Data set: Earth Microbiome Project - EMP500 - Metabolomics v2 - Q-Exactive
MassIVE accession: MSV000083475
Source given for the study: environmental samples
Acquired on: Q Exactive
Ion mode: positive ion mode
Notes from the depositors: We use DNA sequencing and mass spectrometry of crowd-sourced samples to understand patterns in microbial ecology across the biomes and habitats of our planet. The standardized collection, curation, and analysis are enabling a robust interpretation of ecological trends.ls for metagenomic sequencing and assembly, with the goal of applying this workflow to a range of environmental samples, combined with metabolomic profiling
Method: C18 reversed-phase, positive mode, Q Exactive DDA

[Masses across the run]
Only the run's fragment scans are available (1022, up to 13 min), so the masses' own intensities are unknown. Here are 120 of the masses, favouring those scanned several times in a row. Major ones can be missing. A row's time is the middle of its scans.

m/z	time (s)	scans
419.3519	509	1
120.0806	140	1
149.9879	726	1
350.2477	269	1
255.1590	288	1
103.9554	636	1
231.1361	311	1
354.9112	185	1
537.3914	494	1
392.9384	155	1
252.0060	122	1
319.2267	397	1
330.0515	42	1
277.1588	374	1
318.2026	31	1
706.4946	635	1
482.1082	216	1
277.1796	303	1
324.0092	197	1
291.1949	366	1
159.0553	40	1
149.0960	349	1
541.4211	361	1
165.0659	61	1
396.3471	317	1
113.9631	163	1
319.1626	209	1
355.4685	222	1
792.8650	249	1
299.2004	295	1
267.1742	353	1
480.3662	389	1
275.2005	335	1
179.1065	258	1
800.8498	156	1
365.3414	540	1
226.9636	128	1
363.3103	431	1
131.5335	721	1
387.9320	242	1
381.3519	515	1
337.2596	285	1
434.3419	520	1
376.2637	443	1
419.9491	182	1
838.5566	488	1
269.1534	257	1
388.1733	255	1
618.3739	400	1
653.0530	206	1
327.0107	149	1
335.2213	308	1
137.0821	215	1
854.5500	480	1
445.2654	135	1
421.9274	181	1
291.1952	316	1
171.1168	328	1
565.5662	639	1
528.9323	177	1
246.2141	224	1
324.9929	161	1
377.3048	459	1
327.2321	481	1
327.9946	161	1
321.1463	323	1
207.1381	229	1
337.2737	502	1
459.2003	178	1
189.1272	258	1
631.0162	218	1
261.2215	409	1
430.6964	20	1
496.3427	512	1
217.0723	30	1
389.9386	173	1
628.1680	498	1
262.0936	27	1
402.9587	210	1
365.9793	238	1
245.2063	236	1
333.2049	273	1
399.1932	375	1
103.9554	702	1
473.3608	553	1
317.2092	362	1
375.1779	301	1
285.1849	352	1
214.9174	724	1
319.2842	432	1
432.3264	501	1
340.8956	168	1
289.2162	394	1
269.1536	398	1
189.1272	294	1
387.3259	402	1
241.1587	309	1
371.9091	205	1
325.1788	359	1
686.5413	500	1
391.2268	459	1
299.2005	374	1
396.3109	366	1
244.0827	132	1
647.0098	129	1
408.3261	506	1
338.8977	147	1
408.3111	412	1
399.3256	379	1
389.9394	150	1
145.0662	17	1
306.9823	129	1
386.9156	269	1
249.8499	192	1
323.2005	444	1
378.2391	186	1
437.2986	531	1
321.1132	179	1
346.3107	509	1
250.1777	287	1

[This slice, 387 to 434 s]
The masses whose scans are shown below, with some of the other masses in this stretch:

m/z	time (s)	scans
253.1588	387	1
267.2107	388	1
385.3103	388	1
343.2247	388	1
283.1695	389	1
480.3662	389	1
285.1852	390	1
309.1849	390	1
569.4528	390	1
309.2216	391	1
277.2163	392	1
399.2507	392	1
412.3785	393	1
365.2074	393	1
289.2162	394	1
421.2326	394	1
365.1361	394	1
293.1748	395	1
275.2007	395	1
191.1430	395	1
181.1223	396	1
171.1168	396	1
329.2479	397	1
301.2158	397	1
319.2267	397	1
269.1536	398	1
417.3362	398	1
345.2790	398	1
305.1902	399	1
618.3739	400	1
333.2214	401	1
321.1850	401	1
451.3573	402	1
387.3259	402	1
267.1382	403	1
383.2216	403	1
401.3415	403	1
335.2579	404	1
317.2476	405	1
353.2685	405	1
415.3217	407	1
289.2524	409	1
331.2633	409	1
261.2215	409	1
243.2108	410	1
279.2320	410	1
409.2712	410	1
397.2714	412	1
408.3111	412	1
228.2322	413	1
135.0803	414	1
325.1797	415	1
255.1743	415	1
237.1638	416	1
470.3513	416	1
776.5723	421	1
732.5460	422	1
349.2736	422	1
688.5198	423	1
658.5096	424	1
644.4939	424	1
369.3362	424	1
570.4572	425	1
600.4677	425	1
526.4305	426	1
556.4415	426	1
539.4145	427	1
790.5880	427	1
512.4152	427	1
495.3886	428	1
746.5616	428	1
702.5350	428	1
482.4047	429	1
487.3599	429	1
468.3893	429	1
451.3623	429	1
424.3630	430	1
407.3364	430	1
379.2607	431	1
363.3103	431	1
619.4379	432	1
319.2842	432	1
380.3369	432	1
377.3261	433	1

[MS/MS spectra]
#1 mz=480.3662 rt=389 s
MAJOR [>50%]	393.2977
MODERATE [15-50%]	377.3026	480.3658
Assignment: The ion is C26H51NNaO5+. This ion alone may not settle the call. Confidence 0.94.
Peak formulas, by exact mass:
377.3026 = C22H42NaO3+
393.2977 = C22H42NaO4+ (C4H9NO lost)
480.3658 = C26H51NNaO5+ precursor

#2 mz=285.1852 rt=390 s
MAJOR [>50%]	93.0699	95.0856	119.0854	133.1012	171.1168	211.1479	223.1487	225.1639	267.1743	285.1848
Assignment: The ion is C19H25O2+. Confidence 0.99.
Peak formulas, by exact mass:
93.0699 = C7H9+
95.0856 = C7H11+
119.0854 = C9H11+
133.1012 = C10H13+
171.1168 = C13H15+
211.1479 = C16H19+ (C3H6O2 lost)
223.1487 = C17H19+ (C2H6O2 lost)
225.1639 = C17H21+ (C2H4O2 lost)
267.1743 = C19H23O+ (H2O lost)
285.1848 = C19H25O2+ precursor

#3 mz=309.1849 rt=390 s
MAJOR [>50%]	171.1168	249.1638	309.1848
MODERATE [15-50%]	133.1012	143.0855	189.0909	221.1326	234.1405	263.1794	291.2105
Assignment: The ion is C21H25O2+. Confidence 1.00.
Peak formulas, by exact mass:
133.1012 = C10H13+
143.0855 = C11H11+
171.1168 = C13H15+
189.0909 = C12H13O2+
221.1326 = C17H17+ (C4H8O2 lost)
234.1405 = C18H18+•
249.1638 = C19H21+ (C2H4O2 lost)
263.1794 = C20H23+ (CH2O2 lost)
309.1848 = C21H25O2+ precursor
Ranked candidates for C21H26O3 [M+H-H2O]+:
CC(C=Cc1c(C)cc(CO)c(C)c1C)=CC=CC(C)=CC(=O)O, p=22%
CC(C=Cc1cc(C)c(CO)c(C)c1C)=CC=CC(C)=CC(=O)O, p=5%
something else, p=73%

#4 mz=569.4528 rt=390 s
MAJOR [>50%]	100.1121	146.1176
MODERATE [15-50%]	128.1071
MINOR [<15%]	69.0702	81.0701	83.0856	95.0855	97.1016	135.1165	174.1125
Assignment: Tentative composition C32H61N2O6+. Confidence 0.76.
Peak formulas, by exact mass:
69.0702 = C5H9+
81.0701 = C6H9+
83.0856 = C6H11+
95.0855 = C7H11+
97.1016 = C7H13+
100.1121 = C6H14N+
128.1071 = C7H14NO+
135.1165 = C10H15+
146.1176 = C7H16NO2+
174.1125 = C8H16NO3+

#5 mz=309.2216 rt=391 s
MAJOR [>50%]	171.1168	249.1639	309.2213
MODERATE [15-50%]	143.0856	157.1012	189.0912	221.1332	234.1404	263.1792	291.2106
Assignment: Tentative composition C22H29O+. Confidence 0.79.
Peak formulas, by exact mass:
143.0856 = C11H11+
157.1012 = C12H13+
171.1168 = C13H15+
221.1332 = C17H17+ (C5H12O lost)
234.1404 = C18H18+•
249.1639 = C19H21+ (C3H8O lost)
263.1792 = C20H23+ (C2H6O lost)
291.2106 = C22H27+ (H2O lost)
309.2213 = C22H29O+ precursor

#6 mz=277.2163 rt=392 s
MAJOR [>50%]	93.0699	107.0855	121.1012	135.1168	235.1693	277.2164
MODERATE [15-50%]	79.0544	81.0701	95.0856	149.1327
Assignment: The ion is C18H29O2+. Confidence 1.00.
Peak formulas, by exact mass:
79.0544 = C6H7+
81.0701 = C6H9+
93.0699 = C7H9+
95.0856 = C7H11+
107.0855 = C8H11+
121.1012 = C9H13+
135.1168 = C10H15+
149.1327 = C11H17+
235.1693 = C15H23O2+ (C3H6 lost)
277.2164 = C18H29O2+ precursor

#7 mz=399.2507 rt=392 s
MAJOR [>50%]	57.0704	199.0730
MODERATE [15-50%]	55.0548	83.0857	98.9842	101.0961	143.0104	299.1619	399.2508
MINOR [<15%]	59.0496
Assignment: C18H39O7P, seen as [M+H]+; assigned to Tri(butoxyethyl)phosphate, CCCCOCCOP(=O)(OCCOCCCC)OCCOCCCC. Confidence 0.97. Class: Organic phosphoric acids and derivatives.
Peak formulas, by exact mass:
55.0548 = C4H7+
57.0704 = C4H9+ (piece *CCCC)
59.0496 = C3H7O+
83.0857 = C6H11+
98.9842 = H4O4P+
101.0961 = C6H13O+ (piece *CCOCCCC)
143.0104 = C2H8O5P+
199.0730 = C6H16O5P+
299.1619 = C12H28O6P+ (piece *OP(=O)(OCCOCCCC)OCCOCCCC)
399.2508 = C18H40O7P+ precursor
Ranked candidates for C18H39O7P [M+H]+:
Tri(butoxyethyl)phosphate, CCCCOCCOP(=O)(OCCOCCCC)OCCOCCCC, p=97%
something else, p=3%

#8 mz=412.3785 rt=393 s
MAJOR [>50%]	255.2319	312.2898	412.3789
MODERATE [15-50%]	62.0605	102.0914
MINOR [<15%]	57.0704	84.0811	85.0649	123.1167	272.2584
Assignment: Ion C25H50NO3+, likely [M+H]+ of C25H49NO3; structure open. Confidence 0.90. Class: Fatty Acyls.
Peak formulas, by exact mass:
57.0704 = C4H9+
62.0605 = C2H8NO+
84.0811 = C5H10N+
85.0649 = C5H9O+
102.0914 = C5H12NO+
123.1167 = C9H15+
255.2319 = C16H31O2+
272.2584 = C16H34NO2+
312.2898 = C19H38NO2+
412.3789 = C25H50NO3+ precursor
Ranked candidates for C25H49NO3 [M+H]+:
CCCCCCCCCCCCCC(=O)OCCN1C(C)(C)CC(O)CC1(C)C (in silico), p=18%
something else, p=82%

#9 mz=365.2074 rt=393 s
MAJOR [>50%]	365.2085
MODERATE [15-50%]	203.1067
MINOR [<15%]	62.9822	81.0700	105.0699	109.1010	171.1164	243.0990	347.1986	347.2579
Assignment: Tentative composition C22H30NaO3+. This ion alone may not settle the call. Confidence 0.63.
Peak formulas, by exact mass:
81.0700 = C6H9+
105.0699 = C8H9+
109.1010 = C8H13+
171.1164 = C13H15+
203.1067 = C13H15O2+
243.0990 = C13H16NaO3+
347.1986 = C22H28NaO2+ (H2O lost)
365.2085 = C22H30NaO3+ precursor

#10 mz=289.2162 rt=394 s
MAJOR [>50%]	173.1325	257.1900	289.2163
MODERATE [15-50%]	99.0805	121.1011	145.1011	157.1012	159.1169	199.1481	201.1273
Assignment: The ion is C19H29O2+. Confidence 1.00.
Peak formulas, by exact mass:
99.0805 = C6H11O+
121.1011 = C9H13+
145.1011 = C11H13+
157.1012 = C12H13+
159.1169 = C12H15+
173.1325 = C13H17+
199.1481 = C15H19+ (C4H10O2 lost)
201.1273 = C14H17O+ (C5H12O lost)
257.1900 = C18H25O+ (CH4O lost)
289.2163 = C19H29O2+ precursor

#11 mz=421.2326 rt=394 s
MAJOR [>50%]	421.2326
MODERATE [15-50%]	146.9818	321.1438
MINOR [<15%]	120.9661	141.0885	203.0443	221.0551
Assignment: Comes out with scan 7, and together they fit one molecule, C18H39O7P, as [M+H]+ there and [M+Na]+ here. So this ion is probably C18H39NaO7P+.
Peak formulas, by exact mass:
141.0885 = C6H14NaO2+
146.9818 = C2H5NaO4P+
203.0443 = C6H13NaO4P+
221.0551 = C6H15NaO5P+
321.1438 = C12H27NaO6P+
421.2326 = C18H39NaO7P+ precursor
Ranked candidates for C18H39O7P [M+Na]+:
Tri(butoxyethyl)phosphate, CCCCOCCOP(=O)(OCCOCCCC)OCCOCCCC, p=17%
something else, p=83%

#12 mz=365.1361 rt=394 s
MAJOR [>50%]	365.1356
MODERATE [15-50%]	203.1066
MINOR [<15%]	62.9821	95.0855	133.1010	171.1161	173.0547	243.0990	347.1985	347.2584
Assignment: [M+Na]+ of C20H22O5; a weak lead is Di(propylene glycol) dibenzoate, CC(COCC(C)OC(=O)c1ccccc1)OC(=O)c1ccccc1 or something close to it. This ion alone may not settle the call. Confidence 0.67.
Peak formulas, by exact mass:
95.0855 = C7H11+
133.1010 = C10H13+
171.1161 = C13H15+
203.1066 = C13H15O2+
243.0990 = C13H16NaO3+
365.1356 = C20H22NaO5+ precursor

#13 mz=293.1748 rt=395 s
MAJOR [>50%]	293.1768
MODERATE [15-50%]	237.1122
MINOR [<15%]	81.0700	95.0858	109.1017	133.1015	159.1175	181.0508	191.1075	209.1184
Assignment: Losses from the precursor: C4H8 to 237.1122. Fragments with one fitting formula: 133.1015 C10H13+, 109.1017 C8H13+, 95.0858 C7H11+, 81.0700 C6H9+.

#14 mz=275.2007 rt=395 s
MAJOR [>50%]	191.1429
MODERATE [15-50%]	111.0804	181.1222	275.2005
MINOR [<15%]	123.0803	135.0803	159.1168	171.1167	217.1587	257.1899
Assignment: The ion is C18H27O2+. Confidence 1.00.
Peak formulas, by exact mass:
111.0804 = C7H11O+
123.0803 = C8H11O+
135.0803 = C9H11O+
159.1168 = C12H15+
171.1167 = C13H15+
181.1222 = C11H17O2+ (C7H10 lost)
191.1429 = C13H19O+ (C5H8O lost)
217.1587 = C15H21O+ (C3H6O lost)
257.1899 = C18H25O+ (H2O lost)
275.2005 = C18H27O2+ precursor

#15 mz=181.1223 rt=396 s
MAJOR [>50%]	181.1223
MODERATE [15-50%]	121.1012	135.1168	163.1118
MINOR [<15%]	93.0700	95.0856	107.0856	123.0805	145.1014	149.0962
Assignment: The ion is C11H17O2+. Confidence 1.00.
Peak formulas, by exact mass:
93.0700 = C7H9+ (C4H8O2 lost)
95.0856 = C7H11+ (C4H6O2 lost)
107.0856 = C8H11+ (C3H6O2 lost)
121.1012 = C9H13+ (C2H4O2 lost)
123.0805 = C8H11O+ (C3H6O lost)
135.1168 = C10H15+ (CH2O2 lost)
145.1014 = C11H13+ (2 H2O lost)
149.0962 = C10H13O+ (CH4O lost)
163.1118 = C11H15O+ (H2O lost)
181.1223 = C11H17O2+ precursor

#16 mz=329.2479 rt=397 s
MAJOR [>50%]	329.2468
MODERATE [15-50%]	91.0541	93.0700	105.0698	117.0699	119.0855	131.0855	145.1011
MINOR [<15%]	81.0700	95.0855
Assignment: Probably FA 22:5;O, C22H34O3, as [M+H-H2O]+. Confidence 0.82.
Peak formulas, by exact mass:
81.0700 = C6H9+
91.0541 = C7H7+
93.0700 = C7H9+
95.0855 = C7H11+
105.0698 = C8H9+
117.0699 = C9H9+
119.0855 = C9H11+
131.0855 = C10H11+
145.1011 = C11H13+
329.2468 = C22H33O2+ precursor

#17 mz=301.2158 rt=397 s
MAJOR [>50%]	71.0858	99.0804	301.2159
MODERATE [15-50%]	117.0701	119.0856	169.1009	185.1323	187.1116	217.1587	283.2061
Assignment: The ion is C20H29O2+. Confidence 0.99.
Peak formulas, by exact mass:
71.0858 = C5H11+
99.0804 = C6H11O+
117.0701 = C9H9+
119.0856 = C9H11+
169.1009 = C13H13+
185.1323 = C14H17+
187.1116 = C13H15O+
217.1587 = C15H21O+ (C5H8O lost)
283.2061 = C20H27O+ (H2O lost)
301.2159 = C20H29O2+ precursor

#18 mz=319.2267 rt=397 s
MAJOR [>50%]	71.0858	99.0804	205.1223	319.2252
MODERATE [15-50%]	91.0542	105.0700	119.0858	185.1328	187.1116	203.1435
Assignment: The ion is C20H31O3+. Confidence 1.00.
Peak formulas, by exact mass:
71.0858 = C5H11+
91.0542 = C7H7+
99.0804 = C6H11O+
105.0700 = C8H9+
119.0858 = C9H11+
185.1328 = C14H17+
187.1116 = C13H15O+
203.1435 = C14H19O+
205.1223 = C13H17O2+
319.2252 = C20H31O3+ precursor

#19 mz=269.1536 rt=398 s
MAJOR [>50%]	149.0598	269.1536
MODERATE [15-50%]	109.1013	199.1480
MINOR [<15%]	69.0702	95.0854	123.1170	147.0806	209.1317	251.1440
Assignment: The ion is C18H21O2+. Confidence 1.00.
Peak formulas, by exact mass:
69.0702 = C5H9+
95.0854 = C7H11+
109.1013 = C8H13+
123.1170 = C9H15+
147.0806 = C10H11O+
149.0598 = C9H9O2+
199.1480 = C15H19+ (C3H2O2 lost)
209.1317 = C16H17+ (C2H4O2 lost)
251.1440 = C18H19O+ (H2O lost)
269.1536 = C18H21O2+ precursor

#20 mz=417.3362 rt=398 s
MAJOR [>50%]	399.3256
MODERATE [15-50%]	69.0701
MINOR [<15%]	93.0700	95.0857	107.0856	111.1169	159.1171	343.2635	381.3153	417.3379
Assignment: The ion is C27H45O3+. Confidence 0.99.
Peak formulas, by exact mass:
69.0701 = C5H9+
111.1169 = C8H15+
399.3256 = C27H43O2+ (H2O lost)
417.3379 = C27H45O3+ precursor

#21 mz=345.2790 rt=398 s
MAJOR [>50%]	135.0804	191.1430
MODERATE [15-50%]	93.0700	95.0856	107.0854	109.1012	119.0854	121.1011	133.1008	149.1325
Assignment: The ion is C23H37O2+. Confidence 1.00.
Peak formulas, by exact mass:
93.0700 = C7H9+
95.0856 = C7H11+
107.0854 = C8H11+
109.1012 = C8H13+
119.0854 = C9H11+
121.1011 = C9H13+
133.1008 = C10H13+
135.0804 = C9H11O+
149.1325 = C11H17+
191.1430 = C13H19O+
Ranked candidates for C23H36O2 [M+H]+:
Becocalcidiol, C=C1C(O)CC(=CC=C2CCCC3(C)C2CCC3C(C)CC)CC1O, p=41%
2,6,10,14-tetramethyl-18-oxononadeca-2,6,10,14-tetraenal, CC(=O)CCC=C(C)CCC=C(C)CCC=C(C)CCC=C(C)C=O, p=3%
something else, p=56%

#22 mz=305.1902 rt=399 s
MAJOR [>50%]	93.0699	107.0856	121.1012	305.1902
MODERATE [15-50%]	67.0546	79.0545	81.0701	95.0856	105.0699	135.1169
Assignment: The ion is best explained as C22H25O+.
Peak formulas, by exact mass:
67.0546 = C5H7+
79.0545 = C6H7+
81.0701 = C6H9+
93.0699 = C7H9+
95.0856 = C7H11+
105.0699 = C8H9+
107.0856 = C8H11+
121.1012 = C9H13+
135.1169 = C10H15+
305.1902 = C22H25O+ precursor

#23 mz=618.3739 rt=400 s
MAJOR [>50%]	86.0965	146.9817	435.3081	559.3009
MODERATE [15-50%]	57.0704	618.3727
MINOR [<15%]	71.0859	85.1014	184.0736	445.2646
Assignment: Tentative composition C29H58NNaO9P+. Confidence 0.55.
Peak formulas, by exact mass:
57.0704 = C4H9+
71.0859 = C5H11+
85.1014 = C6H13+
86.0965 = C5H12N+
146.9817 = C2H5NaO4P+
435.3081 = C24H44NaO5+
559.3009 = C26H49NaO9P+ (C3H9N lost)
618.3727 = C29H58NNaO9P+ precursor

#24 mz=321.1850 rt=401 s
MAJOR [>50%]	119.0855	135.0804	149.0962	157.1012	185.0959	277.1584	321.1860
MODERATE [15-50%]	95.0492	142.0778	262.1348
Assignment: The ion is C22H25O2+. Confidence 0.99.
Peak formulas, by exact mass:
95.0492 = C6H7O+
119.0855 = C9H11+
135.0804 = C9H11O+
142.0778 = C11H10+•
149.0962 = C10H13O+
157.1012 = C12H13+
185.0959 = C13H13O+
262.1348 = C19H18O+•
277.1584 = C20H21O+ (C2H4O lost)
321.1860 = C22H25O2+ precursor

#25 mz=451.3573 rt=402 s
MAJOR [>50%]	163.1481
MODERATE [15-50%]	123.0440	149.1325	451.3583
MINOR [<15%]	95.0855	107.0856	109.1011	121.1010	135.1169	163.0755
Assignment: The ion is C31H47O2+. Confidence 0.99.
Peak formulas, by exact mass:
95.0855 = C7H11+
107.0856 = C8H11+
109.1011 = C8H13+
121.1010 = C9H13+
123.0440 = C7H7O2+
135.1169 = C10H15+
149.1325 = C11H17+
163.0755 = C10H11O2+
163.1481 = C12H19+
451.3583 = C31H47O2+ precursor
Ranked candidates:
CC(C)=CCCC(C)=CCCC(C)=CCCC(C)=CCCC(C)(O)CCc1cccc(O)c1O as [M+H-H2O]+, p=5%
coscinoquinol, (rel)-, CC(=CCc1cc(O)ccc1O)CCCC(C)=CCC1C(C)=CCC2C(C)(C)CCCC12C as [M+H]+, p=5%
CC(=CCc1cc(O)ccc1O)CCCC(C)C(O)CC1C(C)=CCC2C(C)(C)CCCC12C as [M+H-H2O]+, p=5%
CC(C)=CCCC(C)=CCCC(C)=CCCC(C)=CCCC1(C)CCc2cc(O)ccc2O1 as [M+H]+, p=4%
something else, p=81%

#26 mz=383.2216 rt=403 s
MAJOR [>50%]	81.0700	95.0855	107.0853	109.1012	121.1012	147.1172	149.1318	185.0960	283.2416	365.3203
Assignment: Tentative composition C24H31O4+. This ion alone may not settle the call. Confidence 0.85.
Peak formulas, by exact mass:
81.0700 = C6H9+
95.0855 = C7H11+
107.0853 = C8H11+
109.1012 = C8H13+
121.1012 = C9H13+
147.1172 = C11H15+
149.1318 = C11H17+
185.0960 = C13H13O+
283.2416 = C21H31+ (C3O4 lost)

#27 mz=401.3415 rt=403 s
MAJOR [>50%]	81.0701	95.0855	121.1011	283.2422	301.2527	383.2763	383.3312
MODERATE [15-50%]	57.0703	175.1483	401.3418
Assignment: The ion is C27H45O2+. Confidence 1.00.
Peak formulas, by exact mass:
57.0703 = C4H9+
81.0701 = C6H9+
95.0855 = C7H11+
121.1011 = C9H13+
175.1483 = C13H19+
283.2422 = C21H31+
301.2527 = C21H33O+
383.3312 = C27H43O+ (H2O lost)
401.3418 = C27H45O2+ precursor
Ranked candidates:
CC(C)CC(=O)CC(C)C1CCC2C3CCC4C(O)C(O)CCC4(C)C3CCC12C as [M+H-H2O]+, p=17%
CC(C)CC(=O)CC(C)C1CCC2C3CCC4CC(=O)CCC4(C)C3CCC12C as [M+H]+ (in silico), p=10%
something else, p=73%

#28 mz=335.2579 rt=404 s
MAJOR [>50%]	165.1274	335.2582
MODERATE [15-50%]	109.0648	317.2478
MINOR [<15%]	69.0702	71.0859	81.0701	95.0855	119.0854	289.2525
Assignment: The ion is C21H35O3+. Confidence 0.99.
Peak formulas, by exact mass:
69.0702 = C5H9+
71.0859 = C5H11+
81.0701 = C6H9+
95.0855 = C7H11+
109.0648 = C7H9O+
119.0854 = C9H11+
165.1274 = C11H17O+
289.2525 = C20H33O+ (CH2O2 lost)
317.2478 = C21H33O2+ (H2O lost)
335.2582 = C21H35O3+ precursor

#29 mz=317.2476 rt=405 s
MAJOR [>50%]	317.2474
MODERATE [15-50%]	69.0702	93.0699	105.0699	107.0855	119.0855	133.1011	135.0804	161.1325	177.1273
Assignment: The ion is C21H33O2+. Confidence 0.99.
Peak formulas, by exact mass:
69.0702 = C5H9+
93.0699 = C7H9+
105.0699 = C8H9+
107.0855 = C8H11+
119.0855 = C9H11+
133.1011 = C10H13+
135.0804 = C9H11O+
161.1325 = C12H17+
177.1273 = C12H17O+
317.2474 = C21H33O2+ precursor

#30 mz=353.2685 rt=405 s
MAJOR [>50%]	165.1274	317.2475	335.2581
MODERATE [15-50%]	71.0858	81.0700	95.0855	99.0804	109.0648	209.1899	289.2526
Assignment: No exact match. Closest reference: FA 18:2;O ([M+H]+ 297.2424), shifted by +56.0262 (+C3H4O). Ion C21H37O4+, neutral C21H36O4. The scaffold is a hypothesis.
Peak formulas, by exact mass:
71.0858 = C5H11+
81.0700 = C6H9+
95.0855 = C7H11+
99.0804 = C6H11O+
165.1274 = C11H17O+
289.2526 = C20H33O+ (CH2O2 + H2O lost)
317.2475 = C21H33O2+ (2 H2O lost)
335.2581 = C21H35O3+ (H2O lost)

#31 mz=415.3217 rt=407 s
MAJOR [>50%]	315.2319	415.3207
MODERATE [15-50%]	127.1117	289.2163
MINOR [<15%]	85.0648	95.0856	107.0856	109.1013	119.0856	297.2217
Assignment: Ion C27H43O3+, likely [M+H]+ of C27H42O3; structure open. Confidence 0.88.
Peak formulas, by exact mass:
85.0648 = C5H9O+
95.0856 = C7H11+
107.0856 = C8H11+
109.1013 = C8H13+
119.0856 = C9H11+
127.1117 = C8H15O+
289.2163 = C19H29O2+
297.2217 = C21H29O+
315.2319 = C21H31O2+
415.3207 = C27H43O3+ precursor
Ranked candidates for C27H42O3 [M+H]+:
CC(C)CC(=O)CC(C)C1CCC2C3=CC(=O)C4CC(O)CCC4(C)C3CCC21C, p=12%
something else, p=88%

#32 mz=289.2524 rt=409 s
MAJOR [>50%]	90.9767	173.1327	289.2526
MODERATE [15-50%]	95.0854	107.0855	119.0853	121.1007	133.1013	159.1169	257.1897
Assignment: The ion is C20H33O+. Confidence 0.92.
Peak formulas, by exact mass:
95.0854 = C7H11+
107.0855 = C8H11+
119.0853 = C9H11+
121.1007 = C9H13+
133.1013 = C10H13+
159.1169 = C12H15+
173.1327 = C13H17+
289.2526 = C20H33O+ precursor

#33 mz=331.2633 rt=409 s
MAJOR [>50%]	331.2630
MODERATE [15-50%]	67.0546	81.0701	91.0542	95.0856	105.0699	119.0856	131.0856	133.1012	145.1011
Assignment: Ion C22H35O2+, likely [M+H]+ of C22H34O2; structure open. Confidence 0.81. Class: Fatty Acyls.
Peak formulas, by exact mass:
67.0546 = C5H7+
81.0701 = C6H9+
91.0542 = C7H7+
95.0856 = C7H11+
105.0699 = C8H9+
119.0856 = C9H11+
131.0856 = C10H11+
133.1012 = C10H13+
145.1011 = C11H13+
331.2630 = C22H35O2+ precursor

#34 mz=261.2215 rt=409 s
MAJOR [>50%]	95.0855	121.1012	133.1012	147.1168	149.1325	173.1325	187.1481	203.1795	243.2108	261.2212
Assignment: The ion is C18H29O+. Confidence 1.00.
Peak formulas, by exact mass:
95.0855 = C7H11+
121.1012 = C9H13+
133.1012 = C10H13+
147.1168 = C11H15+
149.1325 = C11H17+
173.1325 = C13H17+ (C5H12O lost)
187.1481 = C14H19+ (C4H10O lost)
203.1795 = C15H23+ (C3H6O lost)
243.2108 = C18H27+ (H2O lost)
261.2212 = C18H29O+ precursor

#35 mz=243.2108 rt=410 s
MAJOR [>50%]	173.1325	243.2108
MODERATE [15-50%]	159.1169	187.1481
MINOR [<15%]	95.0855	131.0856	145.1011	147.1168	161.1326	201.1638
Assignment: The ion is C18H27+. Confidence 1.00.
Peak formulas, by exact mass:
95.0855 = C7H11+
131.0856 = C10H11+
145.1011 = C11H13+ (C7H14 lost)
147.1168 = C11H15+ (C7H12 lost)
159.1169 = C12H15+ (C6H12 lost)
161.1326 = C12H17+ (C6H10 lost)
173.1325 = C13H17+ (C5H10 lost)
187.1481 = C14H19+ (C4H8 lost)
201.1638 = C15H21+ (C3H6 lost)
243.2108 = C18H27+ precursor

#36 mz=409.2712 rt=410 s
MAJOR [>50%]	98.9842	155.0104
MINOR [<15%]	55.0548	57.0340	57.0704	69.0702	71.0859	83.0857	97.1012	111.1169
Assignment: Ion C20H42O6P+, likely [M+H]+ of C20H41O6P; structure open. Confidence 0.86.
Peak formulas, by exact mass:
55.0548 = C4H7+
57.0340 = C3H5O+
57.0704 = C4H9+
69.0702 = C5H9+
71.0859 = C5H11+
83.0857 = C6H11+
97.1012 = C7H13+
98.9842 = H4O4P+
111.1169 = C8H15+
155.0104 = C3H8O5P+

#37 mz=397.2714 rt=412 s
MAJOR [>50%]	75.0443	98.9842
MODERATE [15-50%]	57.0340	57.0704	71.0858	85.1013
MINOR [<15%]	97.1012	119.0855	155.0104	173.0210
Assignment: A weak lead: LPA O-16:0, C19H41O6P, [M+H]+. Confidence 0.53.
Peak formulas, by exact mass:
57.0340 = C3H5O+
57.0704 = C4H9+
71.0858 = C5H11+
75.0443 = C3H7O2+
85.1013 = C6H13+
97.1012 = C7H13+
98.9842 = H4O4P+
119.0855 = C9H11+
155.0104 = C3H8O5P+
173.0210 = C3H10O6P+

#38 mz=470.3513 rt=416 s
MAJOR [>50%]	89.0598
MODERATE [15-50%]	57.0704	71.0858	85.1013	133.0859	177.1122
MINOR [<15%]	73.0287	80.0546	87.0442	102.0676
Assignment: Fragments with one fitting formula: 133.0859 C6H13O3+, 89.0598 C4H9O2+, 87.0442 C4H7O2+, 85.1013 C6H13+, 73.0287 C3H5O2+, 71.0858 C5H11+, 57.0704 C4H9+. Commonly read as 133.0859 (polyethylene glycol unit), 89.0598 (polyethylene glycol unit), though other structures fit.

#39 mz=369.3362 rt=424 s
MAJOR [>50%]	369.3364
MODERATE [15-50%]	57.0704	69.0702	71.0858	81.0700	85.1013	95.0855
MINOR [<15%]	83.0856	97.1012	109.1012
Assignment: Probably MG 20:0, C23H46O4, as [M+H-H2O]+. Confidence 0.81.
Peak formulas, by exact mass:
57.0704 = C4H9+
69.0702 = C5H9+
71.0858 = C5H11+
81.0700 = C6H9+
83.0856 = C6H11+
85.1013 = C6H13+
95.0855 = C7H11+
97.1012 = C7H13+
109.1012 = C8H13+
369.3364 = C23H45O3+ precursor

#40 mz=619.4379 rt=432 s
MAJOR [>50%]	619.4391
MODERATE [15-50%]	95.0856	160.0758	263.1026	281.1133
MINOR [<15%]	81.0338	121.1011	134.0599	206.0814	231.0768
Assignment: Tentative composition C31H64NaO10+. This ion alone may not settle the call. Confidence 0.57.
Peak formulas, by exact mass:
81.0338 = C5H5O+
95.0856 = C7H11+
121.1011 = C9H13+
619.4391 = C31H64NaO10+ precursor

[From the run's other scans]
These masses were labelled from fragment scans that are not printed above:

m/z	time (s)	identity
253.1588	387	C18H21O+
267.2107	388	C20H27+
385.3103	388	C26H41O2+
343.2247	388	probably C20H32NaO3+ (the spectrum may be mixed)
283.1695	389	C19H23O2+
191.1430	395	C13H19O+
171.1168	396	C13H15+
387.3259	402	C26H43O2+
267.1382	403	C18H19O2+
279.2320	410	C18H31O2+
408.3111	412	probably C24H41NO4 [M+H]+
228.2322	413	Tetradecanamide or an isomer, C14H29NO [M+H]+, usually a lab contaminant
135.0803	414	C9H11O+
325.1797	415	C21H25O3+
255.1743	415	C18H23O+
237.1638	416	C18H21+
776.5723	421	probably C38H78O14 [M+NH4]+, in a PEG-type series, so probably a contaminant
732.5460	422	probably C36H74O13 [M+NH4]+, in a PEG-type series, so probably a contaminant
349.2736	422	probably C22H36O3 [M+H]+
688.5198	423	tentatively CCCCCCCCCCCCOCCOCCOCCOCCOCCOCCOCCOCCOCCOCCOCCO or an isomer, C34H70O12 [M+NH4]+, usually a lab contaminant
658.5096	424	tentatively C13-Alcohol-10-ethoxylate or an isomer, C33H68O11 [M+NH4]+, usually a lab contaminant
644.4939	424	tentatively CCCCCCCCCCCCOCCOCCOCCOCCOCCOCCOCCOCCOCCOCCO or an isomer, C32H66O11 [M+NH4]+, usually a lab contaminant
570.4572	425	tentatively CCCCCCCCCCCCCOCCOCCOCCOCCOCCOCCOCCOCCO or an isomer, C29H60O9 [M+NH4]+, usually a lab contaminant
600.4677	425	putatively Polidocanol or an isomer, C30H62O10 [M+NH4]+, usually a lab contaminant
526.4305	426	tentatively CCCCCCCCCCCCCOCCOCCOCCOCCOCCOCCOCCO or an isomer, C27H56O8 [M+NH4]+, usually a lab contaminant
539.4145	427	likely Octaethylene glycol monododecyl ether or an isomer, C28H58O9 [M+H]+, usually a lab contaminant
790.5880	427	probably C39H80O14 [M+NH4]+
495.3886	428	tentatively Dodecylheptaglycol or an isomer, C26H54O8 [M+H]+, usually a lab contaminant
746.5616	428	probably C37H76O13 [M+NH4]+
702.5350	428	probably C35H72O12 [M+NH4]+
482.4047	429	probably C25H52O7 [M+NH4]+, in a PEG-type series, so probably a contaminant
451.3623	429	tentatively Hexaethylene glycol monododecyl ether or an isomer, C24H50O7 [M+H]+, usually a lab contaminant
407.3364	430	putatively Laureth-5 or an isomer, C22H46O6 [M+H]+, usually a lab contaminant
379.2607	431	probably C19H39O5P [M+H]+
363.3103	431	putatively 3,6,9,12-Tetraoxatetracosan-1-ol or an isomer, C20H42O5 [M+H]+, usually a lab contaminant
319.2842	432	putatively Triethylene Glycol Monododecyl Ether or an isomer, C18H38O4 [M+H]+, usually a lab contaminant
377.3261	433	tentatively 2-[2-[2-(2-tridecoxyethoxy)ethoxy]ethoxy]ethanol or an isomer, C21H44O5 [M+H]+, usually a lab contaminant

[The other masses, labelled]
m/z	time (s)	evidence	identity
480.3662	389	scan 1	probably C26H51NNaO5+
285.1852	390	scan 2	C19H25O2+
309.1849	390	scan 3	C21H25O2+
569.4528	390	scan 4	tentatively C32H61N2O6+
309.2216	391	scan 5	tentatively C22H29O+
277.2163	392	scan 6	C18H29O2+
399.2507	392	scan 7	Tri(butoxyethyl)phosphate, C18H39O7P [M+H]+, usually a lab contaminant
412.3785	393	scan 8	probably C25H49NO3 [M+H]+
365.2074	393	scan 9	tentatively C22H30NaO3+
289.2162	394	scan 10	C19H29O2+
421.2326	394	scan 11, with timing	probably [M+Na]+ of the molecule that gives 399.2507 (Tri(butoxyethyl)phosphate), usually a lab contaminant
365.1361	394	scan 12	tentatively Di(propylene glycol) dibenzoate or an isomer, C20H22O5 [M+Na]+, usually a lab contaminant
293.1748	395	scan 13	unassigned
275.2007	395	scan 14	C18H27O2+
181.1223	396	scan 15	C11H17O2+
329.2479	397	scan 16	likely FA 22:5;O, C22H34O3 [M+H-H2O]+
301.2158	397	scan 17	C20H29O2+
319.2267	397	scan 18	C20H31O3+
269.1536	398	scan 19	C18H21O2+
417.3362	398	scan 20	C27H45O3+
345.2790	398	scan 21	C23H37O2+
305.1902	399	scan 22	C22H25O+
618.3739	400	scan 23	tentatively C29H58NNaO9P+
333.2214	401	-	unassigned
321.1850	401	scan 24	C22H25O2+
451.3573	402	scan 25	C31H47O2+
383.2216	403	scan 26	tentatively C24H31O4+
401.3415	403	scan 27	C27H45O2+
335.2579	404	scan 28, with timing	probably [M+H-H2O]+ of the molecule that gives 353.2685 (C21H36O4)
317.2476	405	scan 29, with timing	probably [M+H-2H2O]+ of the molecule that gives 353.2685 (C21H36O4)
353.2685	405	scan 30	probably C21H36O4 [M+H]+
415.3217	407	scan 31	probably C27H42O3 [M+H]+
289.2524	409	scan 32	C20H33O+
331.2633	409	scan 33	probably C22H34O2 [M+H]+
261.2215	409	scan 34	C18H29O+
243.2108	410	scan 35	C18H27+
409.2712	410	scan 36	probably C20H41O6P [M+H]+
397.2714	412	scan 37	tentatively LPA O-16:0, C19H41O6P [M+H]+
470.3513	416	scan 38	unassigned
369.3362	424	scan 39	likely MG 20:0, C23H46O4 [M+H-H2O]+
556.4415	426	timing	probably [M+NH4]+ of the molecule that gives 539.4145 (likely Octaethylene glycol monododecyl ether or an isomer), usually a lab contaminant
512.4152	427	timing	probably [M+NH4]+ of the molecule that gives 495.3886 (tentatively Dodecylheptaglycol or an isomer), usually a lab contaminant
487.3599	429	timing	probably [M+Na]+ of the molecule that gives 482.4047 (C25H52O7), in a PEG-type series, so probably a contaminant
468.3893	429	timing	probably [M+NH4]+ of the molecule that gives 451.3623 (tentatively Hexaethylene glycol monododecyl ether or an isomer), usually a lab contaminant
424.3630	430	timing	probably [M+NH4]+ of the molecule that gives 407.3364 (putatively Laureth-5 or an isomer), usually a lab contaminant
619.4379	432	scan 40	tentatively C31H64NaO10+
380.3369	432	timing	probably [M+NH4]+ of the molecule that gives 363.3103 (putatively 3,6,9,12-Tetraoxatetracosan-1-ol or an isomer), usually a lab contaminant

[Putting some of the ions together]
- At 392 s, 2 masses probably come from one molecule, Tri(butoxyethyl)phosphate (C18H39O7P), usually a lab contaminant: 399.2507 [M+H]+ and 421.2326 [M+Na]+.
- At 405 s, 3 masses probably come from one molecule, C21H36O4: 353.2685 [M+H]+, 335.2579 [M+H-H2O]+ and 317.2476 [M+H-2H2O]+.
- At 427 s, 2 masses probably come from one molecule, likely Octaethylene glycol monododecyl ether or an isomer (C28H58O9), usually a lab contaminant: 539.4145 [M+H]+ and 556.4415 [M+NH4]+.
- At 428 s, 2 masses probably come from one molecule, tentatively Dodecylheptaglycol or an isomer (C26H54O8), usually a lab contaminant: 495.3886 [M+H]+ and 512.4152 [M+NH4]+.
- At 429 s, 2 masses probably come from one molecule, C25H52O7, in a PEG-type series, so probably a contaminant: 482.4047 [M+NH4]+ and 487.3599 [M+Na]+.
- At 429 s, 2 masses probably come from one molecule, tentatively Hexaethylene glycol monododecyl ether or an isomer (C24H50O7), usually a lab contaminant: 451.3623 [M+H]+ and 468.3893 [M+NH4]+.
- At 430 s, 2 masses probably come from one molecule, putatively Laureth-5 or an isomer (C22H46O6), usually a lab contaminant: 407.3364 [M+H]+ and 424.3630 [M+NH4]+.
- At 431 s, 2 masses probably come from one molecule, putatively 3,6,9,12-Tetraoxatetracosan-1-ol or an isomer (C20H42O5), usually a lab contaminant: 363.3103 [M+H]+ and 380.3369 [M+NH4]+.